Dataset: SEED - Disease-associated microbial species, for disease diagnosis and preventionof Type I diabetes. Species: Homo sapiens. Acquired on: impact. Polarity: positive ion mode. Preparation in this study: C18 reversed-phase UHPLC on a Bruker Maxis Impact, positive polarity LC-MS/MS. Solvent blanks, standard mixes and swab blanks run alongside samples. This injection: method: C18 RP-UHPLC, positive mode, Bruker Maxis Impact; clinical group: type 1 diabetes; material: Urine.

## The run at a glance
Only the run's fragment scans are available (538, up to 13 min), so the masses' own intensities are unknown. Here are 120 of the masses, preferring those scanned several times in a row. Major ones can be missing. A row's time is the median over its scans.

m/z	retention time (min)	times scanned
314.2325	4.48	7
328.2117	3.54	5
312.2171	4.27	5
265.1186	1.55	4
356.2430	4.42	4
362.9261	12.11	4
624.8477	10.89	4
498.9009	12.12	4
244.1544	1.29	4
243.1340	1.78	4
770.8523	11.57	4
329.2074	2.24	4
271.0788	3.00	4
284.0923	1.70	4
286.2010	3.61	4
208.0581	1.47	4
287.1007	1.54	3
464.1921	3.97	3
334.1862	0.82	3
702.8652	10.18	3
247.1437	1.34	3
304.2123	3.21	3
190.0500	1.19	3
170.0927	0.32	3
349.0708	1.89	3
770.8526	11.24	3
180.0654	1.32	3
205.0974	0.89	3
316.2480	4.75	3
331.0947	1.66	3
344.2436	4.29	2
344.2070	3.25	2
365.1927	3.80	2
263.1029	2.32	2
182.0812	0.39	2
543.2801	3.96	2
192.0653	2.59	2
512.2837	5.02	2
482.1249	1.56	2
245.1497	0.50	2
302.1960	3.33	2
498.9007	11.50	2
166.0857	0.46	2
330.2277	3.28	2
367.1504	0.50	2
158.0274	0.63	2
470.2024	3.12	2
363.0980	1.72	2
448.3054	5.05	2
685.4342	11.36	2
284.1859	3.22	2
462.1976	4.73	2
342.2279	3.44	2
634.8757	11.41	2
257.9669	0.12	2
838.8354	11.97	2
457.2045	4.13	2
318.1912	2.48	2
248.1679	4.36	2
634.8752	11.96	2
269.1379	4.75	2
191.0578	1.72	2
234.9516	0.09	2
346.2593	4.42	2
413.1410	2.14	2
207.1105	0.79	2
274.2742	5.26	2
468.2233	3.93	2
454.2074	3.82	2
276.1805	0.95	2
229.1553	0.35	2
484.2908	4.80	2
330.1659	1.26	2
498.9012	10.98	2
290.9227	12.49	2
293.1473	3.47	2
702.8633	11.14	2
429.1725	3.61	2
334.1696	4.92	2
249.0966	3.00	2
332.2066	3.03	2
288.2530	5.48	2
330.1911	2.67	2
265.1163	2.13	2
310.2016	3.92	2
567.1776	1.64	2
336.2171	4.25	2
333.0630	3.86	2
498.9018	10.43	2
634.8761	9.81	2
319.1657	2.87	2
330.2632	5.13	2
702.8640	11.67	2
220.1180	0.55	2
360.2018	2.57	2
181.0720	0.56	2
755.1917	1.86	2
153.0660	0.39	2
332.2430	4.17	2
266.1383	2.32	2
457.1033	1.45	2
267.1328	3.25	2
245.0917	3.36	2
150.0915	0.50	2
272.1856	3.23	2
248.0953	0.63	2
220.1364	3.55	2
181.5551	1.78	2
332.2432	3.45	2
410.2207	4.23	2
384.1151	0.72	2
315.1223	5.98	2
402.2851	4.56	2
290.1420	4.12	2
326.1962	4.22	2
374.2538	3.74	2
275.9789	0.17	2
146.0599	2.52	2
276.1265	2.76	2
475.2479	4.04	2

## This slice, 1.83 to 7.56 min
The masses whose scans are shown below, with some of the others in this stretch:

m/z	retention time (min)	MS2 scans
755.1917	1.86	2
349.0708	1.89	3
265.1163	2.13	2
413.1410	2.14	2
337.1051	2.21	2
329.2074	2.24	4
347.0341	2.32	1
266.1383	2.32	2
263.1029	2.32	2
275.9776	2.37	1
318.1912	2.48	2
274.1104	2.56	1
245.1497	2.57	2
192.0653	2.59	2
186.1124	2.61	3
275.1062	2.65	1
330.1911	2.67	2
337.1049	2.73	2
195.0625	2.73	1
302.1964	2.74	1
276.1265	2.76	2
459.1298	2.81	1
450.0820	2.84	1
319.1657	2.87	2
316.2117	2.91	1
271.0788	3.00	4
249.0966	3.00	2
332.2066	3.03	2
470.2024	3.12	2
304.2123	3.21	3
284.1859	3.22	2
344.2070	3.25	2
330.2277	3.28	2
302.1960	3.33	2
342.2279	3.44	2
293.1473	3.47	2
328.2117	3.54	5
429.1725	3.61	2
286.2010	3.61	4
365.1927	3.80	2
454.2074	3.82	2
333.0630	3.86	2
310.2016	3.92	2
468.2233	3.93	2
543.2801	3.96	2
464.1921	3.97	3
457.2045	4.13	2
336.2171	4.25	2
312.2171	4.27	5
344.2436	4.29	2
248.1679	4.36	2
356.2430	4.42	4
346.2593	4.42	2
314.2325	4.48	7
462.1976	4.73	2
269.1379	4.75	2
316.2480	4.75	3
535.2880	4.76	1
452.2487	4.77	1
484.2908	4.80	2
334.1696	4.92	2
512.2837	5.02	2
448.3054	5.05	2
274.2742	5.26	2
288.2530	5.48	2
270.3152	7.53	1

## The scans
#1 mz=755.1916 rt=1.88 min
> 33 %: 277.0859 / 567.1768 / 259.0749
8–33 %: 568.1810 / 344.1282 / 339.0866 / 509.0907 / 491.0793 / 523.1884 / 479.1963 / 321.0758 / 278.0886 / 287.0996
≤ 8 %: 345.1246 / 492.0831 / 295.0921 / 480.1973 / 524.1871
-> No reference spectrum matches. Candidate ion formulas, none certain: C35H35N2O17+, score 0.10.

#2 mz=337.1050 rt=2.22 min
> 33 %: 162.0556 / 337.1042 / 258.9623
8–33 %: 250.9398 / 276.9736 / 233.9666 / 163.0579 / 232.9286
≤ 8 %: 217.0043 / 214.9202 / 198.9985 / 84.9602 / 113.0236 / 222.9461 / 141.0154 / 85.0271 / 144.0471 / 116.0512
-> Tentative composition C18H18NaO5+. Another ion of the same compound would help confirm this. Some main peaks are unassigned, so the spectrum may be mixed.

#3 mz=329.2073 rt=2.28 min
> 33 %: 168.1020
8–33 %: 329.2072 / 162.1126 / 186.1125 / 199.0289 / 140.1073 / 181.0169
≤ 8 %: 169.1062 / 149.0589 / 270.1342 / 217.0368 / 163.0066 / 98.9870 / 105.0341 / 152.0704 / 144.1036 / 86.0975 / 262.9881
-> Likely formula C16H28N2O5 ([M+H]+, ion C16H29N2O5+). (p = 0.78).
Structure candidates for C16H28N2O5 [M+H]+, most likely first:
- C[N+](C)(C)CC(CC(=O)[O-])OC(=O)CCC(=O)N1CCCCC1 (in silico), p=17%
- not listed, p=83%
Assigned peaks:
- 140.1073 = C8H14NO+
- 149.0589 = C9H9O2+
- 162.1126 = C7H16NO3+
- 168.1020 = C9H14NO2+
- 186.1125 = C9H16NO3+
- 270.1342 = C13H20NO5+ (C3H9N lost)
- 329.2072 = C16H29N2O5+ (precursor)

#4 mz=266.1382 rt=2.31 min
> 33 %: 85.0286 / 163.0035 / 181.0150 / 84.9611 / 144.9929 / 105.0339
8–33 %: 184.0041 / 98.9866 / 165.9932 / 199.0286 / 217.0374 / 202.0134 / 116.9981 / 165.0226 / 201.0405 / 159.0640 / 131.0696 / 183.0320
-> Tentative composition C14H20NO4+. Some main peaks are unassigned, so the spectrum may be mixed.

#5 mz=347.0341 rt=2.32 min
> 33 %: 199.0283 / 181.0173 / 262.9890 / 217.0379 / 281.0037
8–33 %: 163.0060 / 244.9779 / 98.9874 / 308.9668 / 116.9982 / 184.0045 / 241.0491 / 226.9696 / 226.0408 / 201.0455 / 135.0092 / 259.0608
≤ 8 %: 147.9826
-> Reads as metal adduct ion. (p = 0.58)

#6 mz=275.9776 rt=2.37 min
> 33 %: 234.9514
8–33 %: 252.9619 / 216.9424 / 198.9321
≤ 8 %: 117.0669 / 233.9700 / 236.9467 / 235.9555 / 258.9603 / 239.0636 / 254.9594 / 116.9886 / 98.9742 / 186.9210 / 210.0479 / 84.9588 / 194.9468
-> Reads as inorganic or metal-containing ion. (p = 0.80)

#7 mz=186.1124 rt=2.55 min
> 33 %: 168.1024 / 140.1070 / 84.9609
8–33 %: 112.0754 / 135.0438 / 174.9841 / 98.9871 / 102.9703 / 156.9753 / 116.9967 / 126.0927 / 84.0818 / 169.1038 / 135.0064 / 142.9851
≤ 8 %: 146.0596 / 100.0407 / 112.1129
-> Tentative composition C9H16NO3+. This spectrum alone may not be enough to confirm it. (p = 0.84).
Structure candidates for C9H15NO3 [M+H]+, most likely first:
- 4-oxo-4-piperidin-1-ylbutanoic acid, O=C(O)CCC(=O)N1CCCCC1, p=25%
- not listed, p=75%
Assigned peaks:
- 112.0754 = C6H10NO+ (C3H6O2 lost)
- 112.1129 = C7H14N+ (C2H2O3 lost)
- 140.1070 = C8H14NO+ (CH2O2 lost)
- 168.1024 = C9H14NO2+ (H2O lost)

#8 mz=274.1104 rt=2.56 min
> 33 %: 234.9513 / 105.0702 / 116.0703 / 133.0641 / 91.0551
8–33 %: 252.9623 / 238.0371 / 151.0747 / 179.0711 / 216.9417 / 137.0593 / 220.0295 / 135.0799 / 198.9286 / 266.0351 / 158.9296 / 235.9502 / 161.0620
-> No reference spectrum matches. No formula scored well. By mass alone: 116.0703 C5H10NO2+, 105.0702 C8H9+, 91.0551 C7H7+. Commonly read as 91.0551 (benzyl or tropylium), though other structures fit.

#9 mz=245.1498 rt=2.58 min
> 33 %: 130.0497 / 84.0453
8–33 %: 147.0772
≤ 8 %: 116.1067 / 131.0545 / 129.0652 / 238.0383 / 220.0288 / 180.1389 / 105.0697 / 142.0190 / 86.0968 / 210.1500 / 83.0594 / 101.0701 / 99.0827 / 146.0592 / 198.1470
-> Likely hexanoylglutamine, CCCCCC(=O)NC(CCC(N)=O)C(=O)O (C11H20N2O4, [M+H]+). (p = 0.75). Likely class: Carboxylic acids and derivatives.
Structure candidates for C11H20N2O4 [M+H]+, most likely first:
- hexanoylglutamine, CCCCCC(=O)NC(CCC(N)=O)C(=O)O, p=75%
- not listed, p=25%
Assigned peaks:
- 84.0453 = C4H6NO+
- 86.0968 = C5H12N+
- 105.0697 = C8H9+
- 116.1067 = C6H14NO+ (*NC(=O)CCCCC)
- 129.0652 = C5H9N2O2+
- 130.0497 = C5H8NO3+ (*C(CCC(N)=O)C(=O)O)
- 147.0772 = C5H11N2O3+ (*NC(CCC(N)=O)C(=O)O)

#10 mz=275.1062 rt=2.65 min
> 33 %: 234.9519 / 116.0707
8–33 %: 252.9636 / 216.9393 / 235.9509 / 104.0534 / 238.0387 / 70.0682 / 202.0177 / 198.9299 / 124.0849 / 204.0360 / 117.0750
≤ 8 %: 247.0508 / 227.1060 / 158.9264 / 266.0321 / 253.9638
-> Likely formula C11H18N2O4S ([M+H]+, ion C11H19N2O4S+). Some main peaks are unassigned, so the spectrum may be mixed.

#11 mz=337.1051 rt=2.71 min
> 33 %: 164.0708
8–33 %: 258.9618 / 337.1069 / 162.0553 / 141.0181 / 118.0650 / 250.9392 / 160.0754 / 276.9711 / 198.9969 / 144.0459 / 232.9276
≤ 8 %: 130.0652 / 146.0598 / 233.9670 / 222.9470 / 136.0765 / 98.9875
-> Tentative composition C18H18NaO5+. Another ion of the same compound would help confirm this. Some main peaks are unassigned, so the spectrum may be mixed.

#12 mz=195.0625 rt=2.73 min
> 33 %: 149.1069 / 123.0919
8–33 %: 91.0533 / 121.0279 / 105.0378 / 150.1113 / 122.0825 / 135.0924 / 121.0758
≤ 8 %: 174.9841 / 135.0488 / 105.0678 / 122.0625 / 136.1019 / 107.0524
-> Composition C8H12NaO4+; not identified further. A better scan would help confirm this. Some main peaks are unassigned, so the spectrum may be mixed.

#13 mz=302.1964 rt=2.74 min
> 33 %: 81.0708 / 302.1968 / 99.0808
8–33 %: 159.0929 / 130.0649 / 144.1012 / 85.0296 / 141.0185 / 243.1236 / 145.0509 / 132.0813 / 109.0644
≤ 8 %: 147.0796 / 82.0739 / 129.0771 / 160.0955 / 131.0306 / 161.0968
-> Tentative composition C15H28NO5+. (p = 0.87).
Assigned peaks:
- 81.0708 = C6H9+
- 99.0808 = C6H11O+
- 109.0644 = C7H9O+
- 130.0649 = C9H8N+
- 132.0813 = C9H10N+
- 141.0185 = C6H5O4+
- 144.1012 = C7H14NO2+
- 147.0796 = C10H11O+
- 243.1236 = C12H19O5+ (C3H9N lost)
- 302.1968 = C15H28NO5+ (precursor)

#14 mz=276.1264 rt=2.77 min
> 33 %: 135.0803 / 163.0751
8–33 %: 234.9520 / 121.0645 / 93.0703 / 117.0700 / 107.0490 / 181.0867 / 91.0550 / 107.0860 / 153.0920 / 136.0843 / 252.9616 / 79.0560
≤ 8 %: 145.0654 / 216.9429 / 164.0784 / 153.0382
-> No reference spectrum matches. No formula scored well. By mass alone: 153.0920 C9H13O2+, 117.0700 C9H9+, 107.0860 C8H11+, 93.0703 C7H9+, 91.0550 C7H7+.

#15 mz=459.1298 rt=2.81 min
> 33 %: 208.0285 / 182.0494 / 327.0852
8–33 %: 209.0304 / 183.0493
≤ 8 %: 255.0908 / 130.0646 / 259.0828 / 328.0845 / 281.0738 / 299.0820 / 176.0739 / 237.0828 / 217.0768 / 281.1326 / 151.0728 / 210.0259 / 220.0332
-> Likely CSc1nc(NC(=O)NC(C(=O)O)C(C)O)c2ncn(C3OC(CO)C(O)C3O)c2n1 (C16H22N6O8S, [M+H]+). (p = 0.72). Likely class: Purine nucleosides.
Structure candidates for C16H22N6O8S [M+H]+, most likely first:
- CSc1nc(NC(=O)NC(C(=O)O)C(C)O)c2ncn(C3OC(CO)C(O)C3O)c2n1, p=72%
- not listed, p=28%
Assigned peaks:
- 130.0646 = C9H8N+
- 183.0493 = C5H11O7+
- 281.0738 = C7H13N4O8+

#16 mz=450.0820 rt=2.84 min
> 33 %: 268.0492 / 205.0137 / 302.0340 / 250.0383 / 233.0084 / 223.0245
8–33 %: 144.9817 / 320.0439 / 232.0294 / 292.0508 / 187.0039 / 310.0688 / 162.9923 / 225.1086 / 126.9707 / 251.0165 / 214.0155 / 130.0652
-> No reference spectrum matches. Candidate ion formulas, none certain: C15H22N3O9P2+, score 0.10. By mass alone: 130.0652 C9H8N+.

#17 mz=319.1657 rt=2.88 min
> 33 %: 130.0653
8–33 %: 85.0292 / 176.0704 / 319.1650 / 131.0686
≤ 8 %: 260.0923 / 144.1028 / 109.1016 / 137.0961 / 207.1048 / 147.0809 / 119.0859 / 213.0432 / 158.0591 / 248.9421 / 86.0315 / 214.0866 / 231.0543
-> [M+H]+ of C17H22N2O4; best candidate, uncertain: C[N+](C)(C)CC(CC(=O)[O-])OC(=O)Cc1c[nH]c2ccccc12. (p = 0.64). Likely class: Indoles and derivatives.
Structure candidates for C17H22N2O4 [M+H]+, most likely first:
- C[N+](C)(C)CC(CC(=O)[O-])OC(=O)Cc1c[nH]c2ccccc12, p=64%
- not listed, p=36%
Assigned peaks:
- 85.0292 = C4H5O2+
- 130.0653 = C9H8N+
- 144.1028 = C7H14NO2+
- 176.0704 = C10H10NO2+
- 260.0923 = C14H14NO4+ (C3H9N lost)
- 319.1650 = C17H23N2O4+ (precursor)

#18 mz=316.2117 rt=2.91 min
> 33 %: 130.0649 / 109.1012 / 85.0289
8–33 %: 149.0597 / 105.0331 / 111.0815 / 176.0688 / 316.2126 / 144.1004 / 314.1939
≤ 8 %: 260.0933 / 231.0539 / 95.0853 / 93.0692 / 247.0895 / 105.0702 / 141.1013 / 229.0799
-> Tentatively the lipid CAR 9:1;O (C16H29NO5, [M+H]+). (p = 0.57).
Assigned peaks:
- 85.0289 = C4H5O2+
- 93.0692 = C7H9+
- 95.0853 = C7H11+
- 105.0331 = C7H5O+
- 109.1012 = C8H13+
- 111.0815 = C7H11O+
- 130.0649 = C9H8N+
- 149.0597 = C9H9O2+
- 316.2126 = C16H30NO5+ (precursor)

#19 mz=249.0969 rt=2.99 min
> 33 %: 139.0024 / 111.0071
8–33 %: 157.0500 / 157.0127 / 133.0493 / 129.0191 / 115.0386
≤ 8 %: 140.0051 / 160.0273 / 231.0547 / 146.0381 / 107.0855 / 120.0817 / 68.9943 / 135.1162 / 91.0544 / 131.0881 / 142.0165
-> Likely formula C10H16O7 ([M+H]+, ion C10H17O7+). Some main peaks are unassigned, so the spectrum may be mixed.

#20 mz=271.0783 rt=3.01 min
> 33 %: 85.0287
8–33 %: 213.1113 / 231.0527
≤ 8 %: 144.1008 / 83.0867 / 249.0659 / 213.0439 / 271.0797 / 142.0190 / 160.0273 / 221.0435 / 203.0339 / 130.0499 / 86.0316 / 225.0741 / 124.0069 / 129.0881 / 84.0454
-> Appears at about the same time as scan 19, and together they fit one molecule, C10H16O7, as [M+H]+ there and [M+Na]+ here. The ion is then C10H16NaO7+.
Assigned peaks:
- 85.0287 = C4H5O2+
- 271.0797 = C10H16NaO7+ (precursor)

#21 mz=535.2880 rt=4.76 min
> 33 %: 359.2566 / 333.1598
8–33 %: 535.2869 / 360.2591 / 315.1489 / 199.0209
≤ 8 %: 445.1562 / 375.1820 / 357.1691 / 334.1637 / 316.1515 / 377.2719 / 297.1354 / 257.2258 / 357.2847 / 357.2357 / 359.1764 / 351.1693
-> Likely formula C27H44O9 ([M+Na]+, ion C27H44NaO9+). A better scan would help confirm this. (p = 0.86).
Structure candidates for C27H44O9 [M+Na]+, most likely first:
- Pregnanetriol 3a-O-b-glucuronide, CC(O)C1(O)CCC2C3CCC4CC(OC5OC(C(=O)O)C(O)C(O)C5O)CCC4(C)C3CCC21C, p=7%
- CC(O)C1CCC2C3CC(O)C4CC(OC5OC(C(=O)O)C(O)C(O)C5O)CCC4(C)C3CCC12C, p=7%
- CC(OC1OC(C(=O)O)C(O)C(O)C1O)C1CCC2C3CC(O)C4CC(O)CCC4(C)C3CCC12C, p=4%
- not listed, p=82%
Assigned peaks:
- 199.0209 = C6H8NaO6+
- 257.2258 = C19H29+
- 357.1691 = C19H26NaO5+
- 359.2566 = C21H36NaO3+
- 535.2869 = C27H44NaO9+ (precursor)

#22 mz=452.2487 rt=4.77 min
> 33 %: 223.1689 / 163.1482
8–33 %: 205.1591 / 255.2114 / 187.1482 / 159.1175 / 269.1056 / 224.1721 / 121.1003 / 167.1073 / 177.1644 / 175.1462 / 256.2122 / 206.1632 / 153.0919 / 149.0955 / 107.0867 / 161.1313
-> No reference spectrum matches. No formula scored well. By mass alone: 163.1482 C12H19+, 159.1175 C12H15+, 153.0919 C9H13O2+.

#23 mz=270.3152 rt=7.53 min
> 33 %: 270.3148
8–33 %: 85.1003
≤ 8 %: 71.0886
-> Composition C18H40N+; not identified further. (p = 1.00). Likely class: Organonitrogen compounds.
Assigned peaks:
- 85.1003 = C6H13+
- 270.3148 = C18H40N+ (precursor)

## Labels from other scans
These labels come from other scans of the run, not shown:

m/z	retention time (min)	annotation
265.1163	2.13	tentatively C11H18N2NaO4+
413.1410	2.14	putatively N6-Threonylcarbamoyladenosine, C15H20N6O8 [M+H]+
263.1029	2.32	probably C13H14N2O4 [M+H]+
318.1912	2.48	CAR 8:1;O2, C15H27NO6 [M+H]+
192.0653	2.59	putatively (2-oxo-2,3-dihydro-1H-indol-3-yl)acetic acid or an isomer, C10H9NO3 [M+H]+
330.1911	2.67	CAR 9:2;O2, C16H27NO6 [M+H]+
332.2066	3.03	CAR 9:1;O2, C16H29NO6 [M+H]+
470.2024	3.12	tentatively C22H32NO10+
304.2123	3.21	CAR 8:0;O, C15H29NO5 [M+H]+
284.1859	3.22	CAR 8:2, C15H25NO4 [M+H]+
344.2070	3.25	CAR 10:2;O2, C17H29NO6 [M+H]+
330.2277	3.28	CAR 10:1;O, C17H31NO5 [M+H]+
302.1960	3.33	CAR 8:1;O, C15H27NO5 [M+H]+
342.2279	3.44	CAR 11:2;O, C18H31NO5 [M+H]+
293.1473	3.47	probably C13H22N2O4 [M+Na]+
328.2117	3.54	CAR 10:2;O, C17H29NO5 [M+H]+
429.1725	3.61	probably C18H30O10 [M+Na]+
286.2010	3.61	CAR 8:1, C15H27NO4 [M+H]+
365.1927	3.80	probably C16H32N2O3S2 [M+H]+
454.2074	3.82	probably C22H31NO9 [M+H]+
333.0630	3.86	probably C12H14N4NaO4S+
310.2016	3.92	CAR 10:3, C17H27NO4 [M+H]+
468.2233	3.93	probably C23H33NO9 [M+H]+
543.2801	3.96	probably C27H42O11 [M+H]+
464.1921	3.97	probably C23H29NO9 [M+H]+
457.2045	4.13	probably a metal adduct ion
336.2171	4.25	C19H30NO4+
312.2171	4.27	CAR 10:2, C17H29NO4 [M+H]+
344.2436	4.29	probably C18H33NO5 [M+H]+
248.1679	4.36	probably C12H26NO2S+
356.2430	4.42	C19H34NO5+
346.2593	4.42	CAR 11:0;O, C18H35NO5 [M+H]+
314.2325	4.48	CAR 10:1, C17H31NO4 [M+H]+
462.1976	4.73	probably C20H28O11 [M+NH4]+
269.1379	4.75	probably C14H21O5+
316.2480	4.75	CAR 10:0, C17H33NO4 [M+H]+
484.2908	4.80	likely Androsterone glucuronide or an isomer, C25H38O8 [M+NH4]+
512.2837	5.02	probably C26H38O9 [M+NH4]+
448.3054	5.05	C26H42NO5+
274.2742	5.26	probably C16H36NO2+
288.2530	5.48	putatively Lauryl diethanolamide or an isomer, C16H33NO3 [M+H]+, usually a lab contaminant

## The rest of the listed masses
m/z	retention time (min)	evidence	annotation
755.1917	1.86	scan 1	not assigned
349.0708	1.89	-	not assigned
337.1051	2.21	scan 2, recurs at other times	tentatively C18H18NaO5+ (the spectrum may be mixed) (perhaps background, or a peak's tail)
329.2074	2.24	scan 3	probably C16H28N2O5 [M+H]+
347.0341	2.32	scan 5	probably a metal adduct ion
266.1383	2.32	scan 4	tentatively C14H20NO4+ (the spectrum may be mixed)
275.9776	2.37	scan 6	probably an inorganic or metal-containing ion
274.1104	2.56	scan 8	not assigned
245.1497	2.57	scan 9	likely hexanoylglutamine, C11H20N2O4 [M+H]+
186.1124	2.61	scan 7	tentatively C9H16NO3+
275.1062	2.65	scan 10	probably C11H18N2O4S [M+H]+ (the spectrum may be mixed)
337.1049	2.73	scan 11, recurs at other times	tentatively C18H18NaO5+ (the spectrum may be mixed) (perhaps background, or a peak's tail)
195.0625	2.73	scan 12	probably C8H12NaO4+ (the spectrum may be mixed)
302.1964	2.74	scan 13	tentatively C15H28NO5+
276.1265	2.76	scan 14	not assigned
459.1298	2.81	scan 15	likely CSc1nc(NC(=O)NC(C(=O)O)C(C)O)c2ncn(C3OC(CO)C(O)C3O)c2n1, C16H22N6O8S [M+H]+
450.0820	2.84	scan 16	not assigned
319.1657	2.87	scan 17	tentatively C[N+](C)(C)CC(CC(=O)[O-])OC(=O)Cc1c[nH]c2ccccc12, C17H22N2O4 [M+H]+
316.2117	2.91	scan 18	tentatively CAR 9:1;O, C16H29NO5 [M+H]+
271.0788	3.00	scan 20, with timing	probably [M+Na]+ of the molecule that gives 249.0966 (C10H16O7)
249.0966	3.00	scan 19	probably C10H16O7 [M+H]+ (the spectrum may be mixed)
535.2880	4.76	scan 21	probably C27H44O9 [M+Na]+
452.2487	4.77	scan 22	not assigned
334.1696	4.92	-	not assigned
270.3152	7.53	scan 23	C18H40N+

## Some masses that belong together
- At 3.00 min, 2 masses probably come from one molecule, C10H16O7: 249.0966 [M+H]+ and 271.0788 [M+Na]+.